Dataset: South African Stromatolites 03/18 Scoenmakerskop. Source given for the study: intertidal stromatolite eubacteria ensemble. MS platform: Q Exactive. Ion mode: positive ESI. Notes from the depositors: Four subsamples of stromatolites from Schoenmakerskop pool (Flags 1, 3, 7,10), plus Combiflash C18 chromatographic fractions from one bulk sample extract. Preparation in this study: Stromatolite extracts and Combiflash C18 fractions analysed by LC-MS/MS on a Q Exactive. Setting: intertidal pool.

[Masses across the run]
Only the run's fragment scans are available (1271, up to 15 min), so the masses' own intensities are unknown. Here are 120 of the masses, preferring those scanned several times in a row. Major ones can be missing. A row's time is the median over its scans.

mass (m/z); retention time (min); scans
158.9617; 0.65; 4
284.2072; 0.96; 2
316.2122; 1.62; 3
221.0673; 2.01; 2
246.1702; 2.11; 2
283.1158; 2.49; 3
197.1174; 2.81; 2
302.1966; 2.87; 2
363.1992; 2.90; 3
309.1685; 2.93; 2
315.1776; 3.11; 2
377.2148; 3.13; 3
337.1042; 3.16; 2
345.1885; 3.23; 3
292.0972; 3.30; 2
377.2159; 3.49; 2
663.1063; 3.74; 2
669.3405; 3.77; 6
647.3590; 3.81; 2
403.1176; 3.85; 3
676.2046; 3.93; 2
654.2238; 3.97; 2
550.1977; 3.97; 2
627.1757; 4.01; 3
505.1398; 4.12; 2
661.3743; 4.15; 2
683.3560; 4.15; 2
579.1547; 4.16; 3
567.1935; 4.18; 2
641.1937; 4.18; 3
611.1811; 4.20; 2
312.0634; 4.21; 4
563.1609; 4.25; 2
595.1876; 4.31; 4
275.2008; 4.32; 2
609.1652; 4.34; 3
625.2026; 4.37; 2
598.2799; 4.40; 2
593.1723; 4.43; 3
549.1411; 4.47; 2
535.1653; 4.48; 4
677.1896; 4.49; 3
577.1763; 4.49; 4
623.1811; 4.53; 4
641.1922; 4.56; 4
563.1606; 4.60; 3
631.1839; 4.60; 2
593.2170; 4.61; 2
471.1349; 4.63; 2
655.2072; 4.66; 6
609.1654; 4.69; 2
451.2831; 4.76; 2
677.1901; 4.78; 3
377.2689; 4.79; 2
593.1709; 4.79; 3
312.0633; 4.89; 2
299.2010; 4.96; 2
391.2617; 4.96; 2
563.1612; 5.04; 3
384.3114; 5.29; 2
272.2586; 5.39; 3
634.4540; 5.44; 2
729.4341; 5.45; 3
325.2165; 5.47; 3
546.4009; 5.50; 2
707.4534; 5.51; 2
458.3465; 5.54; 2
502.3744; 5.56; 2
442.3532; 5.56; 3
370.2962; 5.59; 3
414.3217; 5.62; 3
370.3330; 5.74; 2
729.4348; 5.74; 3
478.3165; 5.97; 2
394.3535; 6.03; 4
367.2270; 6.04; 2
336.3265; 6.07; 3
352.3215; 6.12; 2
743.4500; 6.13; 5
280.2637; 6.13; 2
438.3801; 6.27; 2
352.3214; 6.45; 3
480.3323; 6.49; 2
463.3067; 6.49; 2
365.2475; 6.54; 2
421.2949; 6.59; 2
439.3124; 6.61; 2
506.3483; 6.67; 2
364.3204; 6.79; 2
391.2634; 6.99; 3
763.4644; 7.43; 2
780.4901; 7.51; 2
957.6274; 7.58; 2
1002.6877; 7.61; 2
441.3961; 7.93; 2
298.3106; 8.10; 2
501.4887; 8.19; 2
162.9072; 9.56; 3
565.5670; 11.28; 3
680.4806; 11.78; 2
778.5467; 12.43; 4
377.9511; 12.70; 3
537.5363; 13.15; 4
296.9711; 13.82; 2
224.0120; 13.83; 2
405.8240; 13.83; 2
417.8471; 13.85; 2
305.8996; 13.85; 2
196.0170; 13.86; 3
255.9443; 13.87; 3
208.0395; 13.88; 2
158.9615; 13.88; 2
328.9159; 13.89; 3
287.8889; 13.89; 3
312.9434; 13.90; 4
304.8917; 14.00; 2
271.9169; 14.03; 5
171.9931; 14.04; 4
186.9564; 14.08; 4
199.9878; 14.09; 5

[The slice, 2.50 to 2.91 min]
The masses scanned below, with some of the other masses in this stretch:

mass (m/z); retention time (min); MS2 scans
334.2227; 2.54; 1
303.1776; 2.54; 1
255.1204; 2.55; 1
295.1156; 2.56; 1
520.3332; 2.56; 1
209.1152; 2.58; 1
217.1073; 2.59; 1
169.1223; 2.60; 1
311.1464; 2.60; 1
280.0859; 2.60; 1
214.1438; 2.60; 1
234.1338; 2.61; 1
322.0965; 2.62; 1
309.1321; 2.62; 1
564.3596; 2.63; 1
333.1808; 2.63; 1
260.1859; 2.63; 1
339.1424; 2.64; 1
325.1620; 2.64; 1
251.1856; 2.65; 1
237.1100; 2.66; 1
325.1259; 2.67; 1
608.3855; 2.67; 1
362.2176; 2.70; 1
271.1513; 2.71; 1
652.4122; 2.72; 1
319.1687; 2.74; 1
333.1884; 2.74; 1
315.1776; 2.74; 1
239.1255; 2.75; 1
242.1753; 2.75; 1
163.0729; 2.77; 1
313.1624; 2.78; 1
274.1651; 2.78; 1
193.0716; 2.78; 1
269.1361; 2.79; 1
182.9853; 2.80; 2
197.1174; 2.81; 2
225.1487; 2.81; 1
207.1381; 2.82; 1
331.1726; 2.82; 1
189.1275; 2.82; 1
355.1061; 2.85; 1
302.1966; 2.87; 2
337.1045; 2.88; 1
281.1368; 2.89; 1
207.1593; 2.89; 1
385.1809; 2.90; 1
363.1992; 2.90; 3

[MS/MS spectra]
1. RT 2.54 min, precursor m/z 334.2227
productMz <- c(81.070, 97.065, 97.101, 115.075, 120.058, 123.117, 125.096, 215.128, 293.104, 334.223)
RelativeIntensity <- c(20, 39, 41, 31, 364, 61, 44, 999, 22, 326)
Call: Tentative composition C16H32NO6+. The call may need more than this one scan. Estimated probability 0.77.
Assigned peaks:
- 97.101 = C7H13+
- 120.058 = C8H8O+•
- 123.117 = C9H15+
- 125.096 = C8H13O+
- 215.128 = C11H19O4+ (C5H13NO2 lost)
- 334.223 = precursor

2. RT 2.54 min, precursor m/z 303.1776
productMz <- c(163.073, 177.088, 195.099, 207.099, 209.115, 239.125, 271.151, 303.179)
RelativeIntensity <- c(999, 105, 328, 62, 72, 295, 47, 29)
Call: Tentative composition C11H23N6O4+. Estimated probability 0.69.
Assigned peaks:
- 163.073 = C6H7N6+
- 207.099 = C8H11N6O+
- 209.115 = C8H13N6O+
- 239.125 = C9H15N6O2+
- 271.151 = C10H19N6O3+ (CH4O lost)
- 303.179 = precursor

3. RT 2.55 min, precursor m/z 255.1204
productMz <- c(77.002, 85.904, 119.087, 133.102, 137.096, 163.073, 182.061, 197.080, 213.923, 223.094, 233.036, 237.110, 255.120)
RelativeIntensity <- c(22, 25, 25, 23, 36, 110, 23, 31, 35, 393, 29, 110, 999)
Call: Likely formula C11H20O5 ([M+Na]+, ion C11H20NaO5+). Estimated probability 0.92.
Assigned peaks:
- 133.102 = C10H13+
- 137.096 = C9H13O+
- 163.073 = C8H12NaO2+ (C3H8O3 lost)
- 197.080 = C8H14NaO4+ (C3H6O lost)
- 223.094 = C10H16NaO4+ (CH4O lost)
- 237.110 = C11H18NaO4+ (H2O lost)
- 255.120 = precursor

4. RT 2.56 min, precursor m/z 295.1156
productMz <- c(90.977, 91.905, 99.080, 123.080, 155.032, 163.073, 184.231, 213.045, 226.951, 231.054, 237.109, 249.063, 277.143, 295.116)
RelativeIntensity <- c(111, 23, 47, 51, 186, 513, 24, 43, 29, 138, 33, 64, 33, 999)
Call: Tentative composition C13H20NaO6+. Estimated probability 0.84.
Assigned peaks:
- 99.080 = C6H11O+ (C7H9NaO5 lost)
- 123.080 = C8H11O+ (C5H9NaO5 lost)
- 155.032 = C5H8NaO4+ (C8H12O2 lost)
- 163.073 = C8H12NaO2+ (C5H8O4 lost)
- 237.109 = C11H18NaO4+ (C2H2O2 lost)
- 295.116 = precursor

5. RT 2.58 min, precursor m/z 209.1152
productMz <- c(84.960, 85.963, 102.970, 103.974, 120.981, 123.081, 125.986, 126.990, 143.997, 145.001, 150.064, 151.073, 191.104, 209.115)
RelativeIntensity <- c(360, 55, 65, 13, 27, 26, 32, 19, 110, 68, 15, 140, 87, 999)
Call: Tentative composition C10H18NaO3+. A better scan would help confirm this.

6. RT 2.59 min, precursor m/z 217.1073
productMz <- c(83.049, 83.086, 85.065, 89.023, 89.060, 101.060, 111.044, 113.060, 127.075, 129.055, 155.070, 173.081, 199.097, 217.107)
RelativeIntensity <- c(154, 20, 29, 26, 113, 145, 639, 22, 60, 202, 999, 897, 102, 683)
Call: Composition C10H17O5+; not identified further. Estimated probability 0.99.
Assigned peaks:
- 83.049 = C5H7O+ (C5H10O4 lost)
- 89.060 = C4H9O2+ (C6H8O3 lost)
- 101.060 = C5H9O2+ (C5H8O3 lost)
- 111.044 = C6H7O2+ (C4H10O3 lost)
- 127.075 = C7H11O2+ (C3H6O3 lost)
- 129.055 = C6H9O3+ (C4H8O2 lost)
- 155.070 = C8H11O3+ (C2H6O2 lost)
- 173.081 = C8H13O4+ (C2H4O lost)
- 199.097 = C10H15O4+ (H2O lost)
- 217.107 = precursor

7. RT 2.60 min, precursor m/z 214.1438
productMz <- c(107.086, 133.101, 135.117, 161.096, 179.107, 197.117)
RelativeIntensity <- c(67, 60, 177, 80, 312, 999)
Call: Likely Loliolide, CC1(C)CC(O)CC2(C)OC(=O)C=C12 (C11H16O3, [M+NH4]+). Estimated probability 0.77.
Possible structures for C11H16O3 [M+NH4]+ (probability):
- 0.77 Loliolide, CC1(C)CC(O)CC2(C)OC(=O)C=C12
- 0.07 8-hydroxy-5,5-dimethyl-4-oxatricyclo[5.2.1.02,6]decan-3-one, CC1(C)OC(=O)C2C3CC(O)C(C3)C21
- 0.16 something else
Assigned peaks:
- 107.086 = C8H11+ (C3H9NO3 lost)
- 133.101 = C10H13+
- 135.117 = C10H15+ (CH5NO3 lost)
- 161.096 = C11H13O+ (2 H2O + NH3 lost)
- 179.107 = C11H15O2+ (H2O + NH3 lost)
- 197.117 = C11H17O3+ (NH3 lost)

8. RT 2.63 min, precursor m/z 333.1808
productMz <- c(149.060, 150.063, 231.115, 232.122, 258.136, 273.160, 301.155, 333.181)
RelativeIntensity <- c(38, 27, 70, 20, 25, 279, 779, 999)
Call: Likely formula C18H24N2O4 ([M+H]+, ion C18H25N2O4+). Estimated probability 0.77.
Assigned peaks:
- 149.060 = C9H9O2+ (C9H16N2O2 lost)
- 273.160 = C16H21N2O2+ (C2H4O2 lost)
- 301.155 = C17H21N2O3+ (CH4O lost)
- 333.181 = precursor

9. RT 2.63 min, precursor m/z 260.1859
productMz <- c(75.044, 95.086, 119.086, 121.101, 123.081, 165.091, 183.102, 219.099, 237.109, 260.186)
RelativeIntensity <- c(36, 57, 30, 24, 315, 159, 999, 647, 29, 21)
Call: Likely formula C13H22O4 ([M+NH4]+, ion C13H26NO4+). Estimated probability 0.85.
Assigned peaks:
- 95.086 = C7H11+ (C6H15NO4 lost)
- 123.081 = C8H11O+
- 165.091 = C10H13O2+
- 183.102 = C10H15O3+
- 260.186 = precursor

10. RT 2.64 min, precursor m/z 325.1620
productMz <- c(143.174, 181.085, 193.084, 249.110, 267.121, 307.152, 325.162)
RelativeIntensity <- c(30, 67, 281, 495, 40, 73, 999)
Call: Tentative composition C15H26NaO6+. Estimated probability 0.83.
Possible structures for C15H26O6 [M+Na]+ (probability):
- 0.13 CC1(C)OC23C(O)C1C(O)C(O)C2(C)C(O)CCC3(C)O
- 0.05 CC1(C)OC(CCC2OC2CO)C(CCC2OC2CO)O1
- 0.03 CC1(C)OCC(CC2CCCC(CC(O)CC(=O)O)O2)O1
- 0.79 something else
Assigned peaks:
- 181.085 = C8H14NaO3+ (C7H12O3 lost)
- 193.084 = C9H14NaO3+ (C6H12O3 lost)
- 249.110 = C12H18NaO4+ (C3H8O2 lost)
- 267.121 = C12H20NaO5+ (C3H6O lost)
- 307.152 = C15H24NaO5+ (H2O lost)
- 325.162 = precursor

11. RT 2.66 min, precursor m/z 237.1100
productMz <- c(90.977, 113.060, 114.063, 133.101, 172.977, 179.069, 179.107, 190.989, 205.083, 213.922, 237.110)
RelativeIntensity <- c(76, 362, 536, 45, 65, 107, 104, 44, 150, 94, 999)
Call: Composition C11H18NaO4+; not identified further. This ion alone may not settle the call.

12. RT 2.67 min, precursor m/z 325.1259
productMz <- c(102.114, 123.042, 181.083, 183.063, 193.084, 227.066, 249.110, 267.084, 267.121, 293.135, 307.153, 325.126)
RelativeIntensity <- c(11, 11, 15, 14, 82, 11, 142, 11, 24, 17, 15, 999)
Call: Tentative composition C14H22NaO7+. Estimated probability 0.78.
Assigned peaks:
- 123.042 = C5H8NaO2+
- 181.083 = C8H14NaO3+ (C6H8O4 lost)
- 183.063 = C7H12NaO4+ (C7H10O3 lost)
- 193.084 = C9H14NaO3+ (C5H8O4 lost)
- 249.110 = C12H18NaO4+ (C2H4O3 lost)
- 267.084 = C11H16NaO6+ (C3H6O lost)
- 267.121 = C12H20NaO5+ (C2H2O2 lost)
- 325.126 = precursor

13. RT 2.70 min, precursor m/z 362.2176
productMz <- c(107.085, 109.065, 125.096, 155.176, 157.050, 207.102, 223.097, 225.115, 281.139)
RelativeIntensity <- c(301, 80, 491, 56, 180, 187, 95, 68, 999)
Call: Tentative composition C17H32NO7+. Estimated probability 0.51.
Assigned peaks:
- 107.085 = C8H11+
- 109.065 = C7H9O+
- 125.096 = C8H13O+
- 157.050 = C7H9O4+
- 281.139 = C15H21O5+

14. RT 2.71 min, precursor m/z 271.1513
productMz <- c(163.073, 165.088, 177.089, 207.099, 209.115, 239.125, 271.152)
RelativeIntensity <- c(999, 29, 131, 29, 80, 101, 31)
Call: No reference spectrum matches. No formula scored well. Mass differences fit CH4O to 239.125.

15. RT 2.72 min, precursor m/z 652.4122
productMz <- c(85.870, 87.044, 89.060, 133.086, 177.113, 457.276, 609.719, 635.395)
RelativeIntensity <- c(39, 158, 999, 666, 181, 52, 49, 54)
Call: Likely HO-PEG14-OH, OCCOCCOCCOCCOCCOCCOCCOCCOCCOCCOCCOCCOCCOCCO (C28H58O15, [M+NH4]+). Estimated probability 0.85. Class: Organooxygen compounds.
Possible structures for C28H58O15 [M+NH4]+ (probability):
- 0.85 HO-PEG14-OH, OCCOCCOCCOCCOCCOCCOCCOCCOCCOCCOCCOCCOCCOCCO
- 0.15 something else
Assigned peaks:
- 87.044 = C4H7O2+
- 89.060 = C4H9O2+ from *CCOCCO
- 133.086 = C6H13O3+ from *CCOCCOCCO
- 177.113 = C8H17O4+ from *CCOCCOCCOCCO

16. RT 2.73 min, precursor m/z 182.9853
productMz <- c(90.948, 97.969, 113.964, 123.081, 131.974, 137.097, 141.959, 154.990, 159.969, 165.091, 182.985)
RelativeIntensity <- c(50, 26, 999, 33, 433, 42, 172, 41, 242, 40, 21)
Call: Reads as inorganic or metal-containing ion. Estimated probability 0.80.

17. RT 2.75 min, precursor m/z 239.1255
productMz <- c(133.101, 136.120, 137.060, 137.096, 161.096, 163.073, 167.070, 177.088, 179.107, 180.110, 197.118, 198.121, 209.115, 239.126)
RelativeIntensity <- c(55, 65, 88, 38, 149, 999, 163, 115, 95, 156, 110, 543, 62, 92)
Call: Tentative composition C11H20NaO4+. A better scan would help confirm this. Estimated probability 0.83.
Assigned peaks:
- 133.101 = C10H13+
- 137.060 = C8H9O2+
- 161.096 = C11H13O+
- 163.073 = C8H12NaO2+ (C3H8O2 lost)
- 177.088 = C9H14NaO2+ (C2H6O2 lost)
- 179.107 = C11H15O2+
- 197.118 = C11H17O3+
- 209.115 = C10H18NaO3+ (CH2O lost)
- 239.126 = precursor

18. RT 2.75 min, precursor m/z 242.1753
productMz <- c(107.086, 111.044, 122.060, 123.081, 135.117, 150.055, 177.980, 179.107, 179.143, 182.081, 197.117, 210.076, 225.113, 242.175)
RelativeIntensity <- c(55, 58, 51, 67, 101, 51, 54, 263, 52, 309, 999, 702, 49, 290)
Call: Tentative composition C13H24NO3+. Estimated probability 0.79.
Assigned peaks:
- 107.086 = C8H11+ (C5H13NO3 lost)
- 111.044 = C6H7O2+ (C7H17NO lost)
- 122.060 = C7H8NO+
- 123.081 = C8H11O+ (C5H13NO2 lost)
- 135.117 = C10H15+ (C3H9NO3 lost)
- 179.107 = C11H15O2+
- 179.143 = C12H19O+ (CH5NO2 lost)
- 197.117 = C11H17O3+ (C2H7N lost)
- 242.175 = precursor

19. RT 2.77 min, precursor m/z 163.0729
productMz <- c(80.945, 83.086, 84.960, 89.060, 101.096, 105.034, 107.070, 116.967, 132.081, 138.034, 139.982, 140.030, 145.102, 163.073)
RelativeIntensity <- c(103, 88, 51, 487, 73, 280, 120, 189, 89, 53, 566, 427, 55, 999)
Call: Tentative composition C6H7N6+. Possibly formed in the source. Some main peaks are unassigned, so the spectrum may be mixed.

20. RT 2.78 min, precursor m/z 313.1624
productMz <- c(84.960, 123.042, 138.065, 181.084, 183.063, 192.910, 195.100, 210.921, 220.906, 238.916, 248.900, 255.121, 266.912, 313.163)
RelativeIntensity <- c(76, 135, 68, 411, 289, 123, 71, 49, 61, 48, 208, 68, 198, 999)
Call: Tentative composition C14H26NaO6+. A better scan would help confirm this. Estimated probability 0.73.
Assigned peaks:
- 123.042 = C5H8NaO2+ (C9H18O4 lost)
- 181.084 = C8H14NaO3+ (C6H12O3 lost)
- 183.063 = C7H12NaO4+ (C7H14O2 lost)
- 195.100 = C9H16NaO3+ (C5H10O3 lost)
- 255.121 = C11H20NaO5+ (C3H6O lost)
- 313.163 = precursor

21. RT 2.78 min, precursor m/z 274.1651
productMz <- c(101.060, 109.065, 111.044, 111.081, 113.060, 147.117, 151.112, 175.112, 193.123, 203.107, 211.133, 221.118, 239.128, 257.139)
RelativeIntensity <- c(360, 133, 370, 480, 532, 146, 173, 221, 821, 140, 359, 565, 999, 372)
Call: Likely formula C13H20O5 ([M+NH4]+, ion C13H24NO5+). Estimated probability 0.99.
Possible structures for C13H20O5 [M+NH4]+ (probability):
- 0.37 CC1CC(C)(C2OC(=O)C(C)C(O)C2C)OC1=O
- 0.08 CC(=O)C1(C)CC2(O)CC(C)(C(C)=O)OC2(C)O1
- 0.55 something else
Assigned peaks:
- 101.060 = C5H9O2+ (C8H15NO3 lost)
- 109.065 = C7H9O+ (C6H15NO4 lost)
- 111.044 = C6H7O2+ (C7H17NO3 lost)
- 111.081 = C7H11O+ (C6H13NO4 lost)
- 113.060 = C6H9O2+ (C7H15NO3 lost)
- 147.117 = C11H15+
- 151.112 = C10H15O+ (C3H9NO4 lost)
- 175.112 = C12H15O+
- 193.123 = C12H17O2+
- 203.107 = C13H15O2+
- 211.133 = C12H19O3+ (CH5NO2 lost)
- 221.118 = C13H17O3+ (2 H2O + NH3 lost)
- 239.128 = C13H19O4+ (H2O + NH3 lost)
- 257.139 = C13H21O5+ (NH3 lost)

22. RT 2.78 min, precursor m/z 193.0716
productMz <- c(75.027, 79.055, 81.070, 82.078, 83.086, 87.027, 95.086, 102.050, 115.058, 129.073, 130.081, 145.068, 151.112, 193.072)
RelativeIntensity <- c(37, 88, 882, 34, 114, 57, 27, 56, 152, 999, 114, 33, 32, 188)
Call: Tentative composition C8H17OS2+. Estimated probability 0.73.
Assigned peaks:
- 79.055 = C6H7+
- 81.070 = C6H9+
- 83.086 = C6H11+ (C2H6OS2 lost)
- 87.027 = C4H7S+ (C4H10OS lost)
- 115.058 = C6H11S+ (C2H6OS lost)
- 129.073 = C7H13S+ (CH4OS lost)
- 193.072 = precursor

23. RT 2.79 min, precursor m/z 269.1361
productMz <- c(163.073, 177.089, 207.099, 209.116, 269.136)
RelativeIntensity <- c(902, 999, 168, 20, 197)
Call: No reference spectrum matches. Formula candidates: C12H22NaO5+, score 0.20.

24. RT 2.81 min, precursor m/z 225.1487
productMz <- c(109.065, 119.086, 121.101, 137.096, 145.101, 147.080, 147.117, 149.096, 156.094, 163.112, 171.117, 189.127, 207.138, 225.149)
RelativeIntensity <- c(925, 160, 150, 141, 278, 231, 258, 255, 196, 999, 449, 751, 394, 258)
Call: Likely formula C13H20O3 ([M+H]+, ion C13H21O3+). Estimated probability 0.88.
Assigned peaks:
- 109.065 = C7H9O+ (C6H12O2 lost)
- 119.086 = C9H11+ (C4H10O3 lost)
- 121.101 = C9H13+ (C4H8O3 lost)
- 137.096 = C9H13O+ (C4H8O2 lost)
- 145.101 = C11H13+
- 147.080 = C10H11O+
- 147.117 = C11H15+ (C2H6O3 lost)
- 149.096 = C10H13O+ (C3H8O2 lost)
- 156.094 = C12H12+•
- 163.112 = C11H15O+ (C2H6O2 lost)
- 171.117 = C13H15+ (3 H2O lost)
- 189.127 = C13H17O+ (2 H2O lost)
- 207.138 = C13H19O2+ (H2O lost)
- 225.149 = precursor

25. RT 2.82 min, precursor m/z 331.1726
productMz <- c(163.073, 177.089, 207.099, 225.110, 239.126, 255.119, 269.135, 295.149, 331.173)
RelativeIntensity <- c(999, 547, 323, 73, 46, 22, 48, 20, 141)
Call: Tentative composition C12H23N6O5+. Estimated probability 0.78.
Possible structures (probability):
- 0.08 COCN(COC)c1nc(NC=O)nc(N(COC)COC)n1 as [M+H]+
- 0.06 COCN(CO)c1nc(N(CO)COC)nc(N(CO)COC)n1 as [M+H-H2O]+
- 0.03 COCN(CO)c1nc(N(CO)CO)nc(N(COC)COC)n1 as [M+H-H2O]+
- 0.83 something else
Assigned peaks:
- 163.073 = C6H7N6+
- 177.089 = C7H9N6+
- 225.110 = C8H13N6O2+ (C4H10O3 lost)
- 239.126 = C9H15N6O2+ (C3H8O3 lost)
- 269.135 = C10H17N6O3+ (C2H6O2 lost)
- 331.173 = precursor

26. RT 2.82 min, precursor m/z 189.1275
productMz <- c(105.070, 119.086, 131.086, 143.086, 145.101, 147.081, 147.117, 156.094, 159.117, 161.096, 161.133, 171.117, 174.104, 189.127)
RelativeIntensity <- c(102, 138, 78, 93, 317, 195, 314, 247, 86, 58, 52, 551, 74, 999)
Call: Elutes with scan 24, and together they fit one molecule, C13H20O3, as [M+H]+ there and [M+H-2H2O]+ here. So this ion is probably C13H17O+.
Assigned peaks:
- 105.070 = C8H9+ (C5H8O lost)
- 119.086 = C9H11+ (C4H6O lost)
- 131.086 = C10H11+ (C3H6O lost)
- 143.086 = C11H11+ (C2H6O lost)
- 145.101 = C11H13+ (C2H4O lost)
- 147.081 = C10H11O+ (C3H6 lost)
- 147.117 = C11H15+ (C2H2O lost)
- 156.094 = C12H12+•
- 159.117 = C12H15+ (CH2O lost)
- 161.096 = C11H13O+ (C2H4 lost)
- 161.133 = C12H17+ (CO lost)
- 171.117 = C13H15+ (H2O lost)
- 174.104 = C12H14O+•
- 189.127 = precursor

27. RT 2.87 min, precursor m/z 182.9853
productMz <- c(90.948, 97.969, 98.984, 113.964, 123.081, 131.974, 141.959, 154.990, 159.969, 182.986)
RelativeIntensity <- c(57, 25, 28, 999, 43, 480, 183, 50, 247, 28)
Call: Reads as inorganic or metal-containing ion. Estimated probability 0.80.

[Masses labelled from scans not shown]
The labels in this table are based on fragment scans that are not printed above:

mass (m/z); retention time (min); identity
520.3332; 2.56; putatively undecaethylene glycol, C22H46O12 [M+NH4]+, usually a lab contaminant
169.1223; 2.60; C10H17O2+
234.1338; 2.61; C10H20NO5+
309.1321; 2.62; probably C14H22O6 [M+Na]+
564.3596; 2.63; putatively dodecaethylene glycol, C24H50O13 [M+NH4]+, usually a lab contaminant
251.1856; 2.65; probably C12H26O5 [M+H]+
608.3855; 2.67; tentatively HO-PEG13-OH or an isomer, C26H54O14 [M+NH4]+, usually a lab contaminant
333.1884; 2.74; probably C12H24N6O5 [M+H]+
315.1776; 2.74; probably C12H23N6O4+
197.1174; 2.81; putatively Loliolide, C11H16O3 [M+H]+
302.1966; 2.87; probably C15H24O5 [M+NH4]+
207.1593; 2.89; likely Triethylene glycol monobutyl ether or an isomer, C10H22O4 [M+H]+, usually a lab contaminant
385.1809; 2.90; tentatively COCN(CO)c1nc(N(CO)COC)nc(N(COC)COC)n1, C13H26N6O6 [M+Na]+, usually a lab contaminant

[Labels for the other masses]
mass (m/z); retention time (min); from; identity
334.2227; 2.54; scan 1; tentatively C16H32NO6+
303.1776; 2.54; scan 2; tentatively C11H23N6O4+
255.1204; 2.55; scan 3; probably C11H20O5 [M+Na]+
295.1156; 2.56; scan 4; tentatively C13H20NaO6+
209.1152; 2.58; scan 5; tentatively C10H18NaO3+
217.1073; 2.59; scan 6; C10H17O5+
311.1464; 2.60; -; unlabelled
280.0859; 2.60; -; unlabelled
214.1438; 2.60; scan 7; likely Loliolide, C11H16O3 [M+NH4]+
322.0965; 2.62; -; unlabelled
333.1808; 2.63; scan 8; probably C18H24N2O4 [M+H]+
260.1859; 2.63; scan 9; probably C13H22O4 [M+NH4]+
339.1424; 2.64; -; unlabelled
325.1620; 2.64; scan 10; tentatively C15H26NaO6+
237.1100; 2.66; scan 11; probably C11H18NaO4+
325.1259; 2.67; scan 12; tentatively C14H22NaO7+
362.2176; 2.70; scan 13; tentatively C17H32NO7+
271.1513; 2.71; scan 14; unlabelled
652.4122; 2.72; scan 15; likely HO-PEG14-OH, C28H58O15 [M+NH4]+, usually a lab contaminant
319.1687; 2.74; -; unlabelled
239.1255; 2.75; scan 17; tentatively C11H20NaO4+
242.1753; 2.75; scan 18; tentatively C13H24NO3+
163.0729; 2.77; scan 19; tentatively C6H7N6+ (the spectrum may be mixed)
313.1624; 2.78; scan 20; tentatively C14H26NaO6+
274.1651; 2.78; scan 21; probably C13H20O5 [M+NH4]+
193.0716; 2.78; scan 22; tentatively C8H17OS2+
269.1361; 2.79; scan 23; unlabelled
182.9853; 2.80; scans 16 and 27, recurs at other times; probably an inorganic or metal-containing ion (perhaps background, or a peak's tail)
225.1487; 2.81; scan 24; probably C13H20O3 [M+H]+
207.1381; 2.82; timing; probably [M+H-H2O]+ of the molecule that gives 225.1487 (C13H20O3)
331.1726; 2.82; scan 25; tentatively C12H23N6O5+
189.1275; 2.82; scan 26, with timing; probably [M+H-2H2O]+ of the molecule that gives 225.1487 (C13H20O3)
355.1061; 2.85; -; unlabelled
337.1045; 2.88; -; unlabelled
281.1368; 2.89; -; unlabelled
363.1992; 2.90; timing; probably [M+H]+ of the molecule that gives 385.1809 (tentatively COCN(CO)c1nc(N(CO)COC)nc(N(COC)COC)n1), usually a lab contaminant

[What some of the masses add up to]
- At 2.81 min, 3 masses probably come from one molecule, C13H20O3: 225.1487 [M+H]+, 207.1381 [M+H-H2O]+ and 189.1275 [M+H-2H2O]+.
- At 2.90 min, 2 masses probably come from one molecule, tentatively COCN(CO)c1nc(N(CO)COC)nc(N(COC)COC)n1 (C13H26N6O6), usually a lab contaminant: 385.1809 [M+Na]+ and 363.1992 [M+H]+.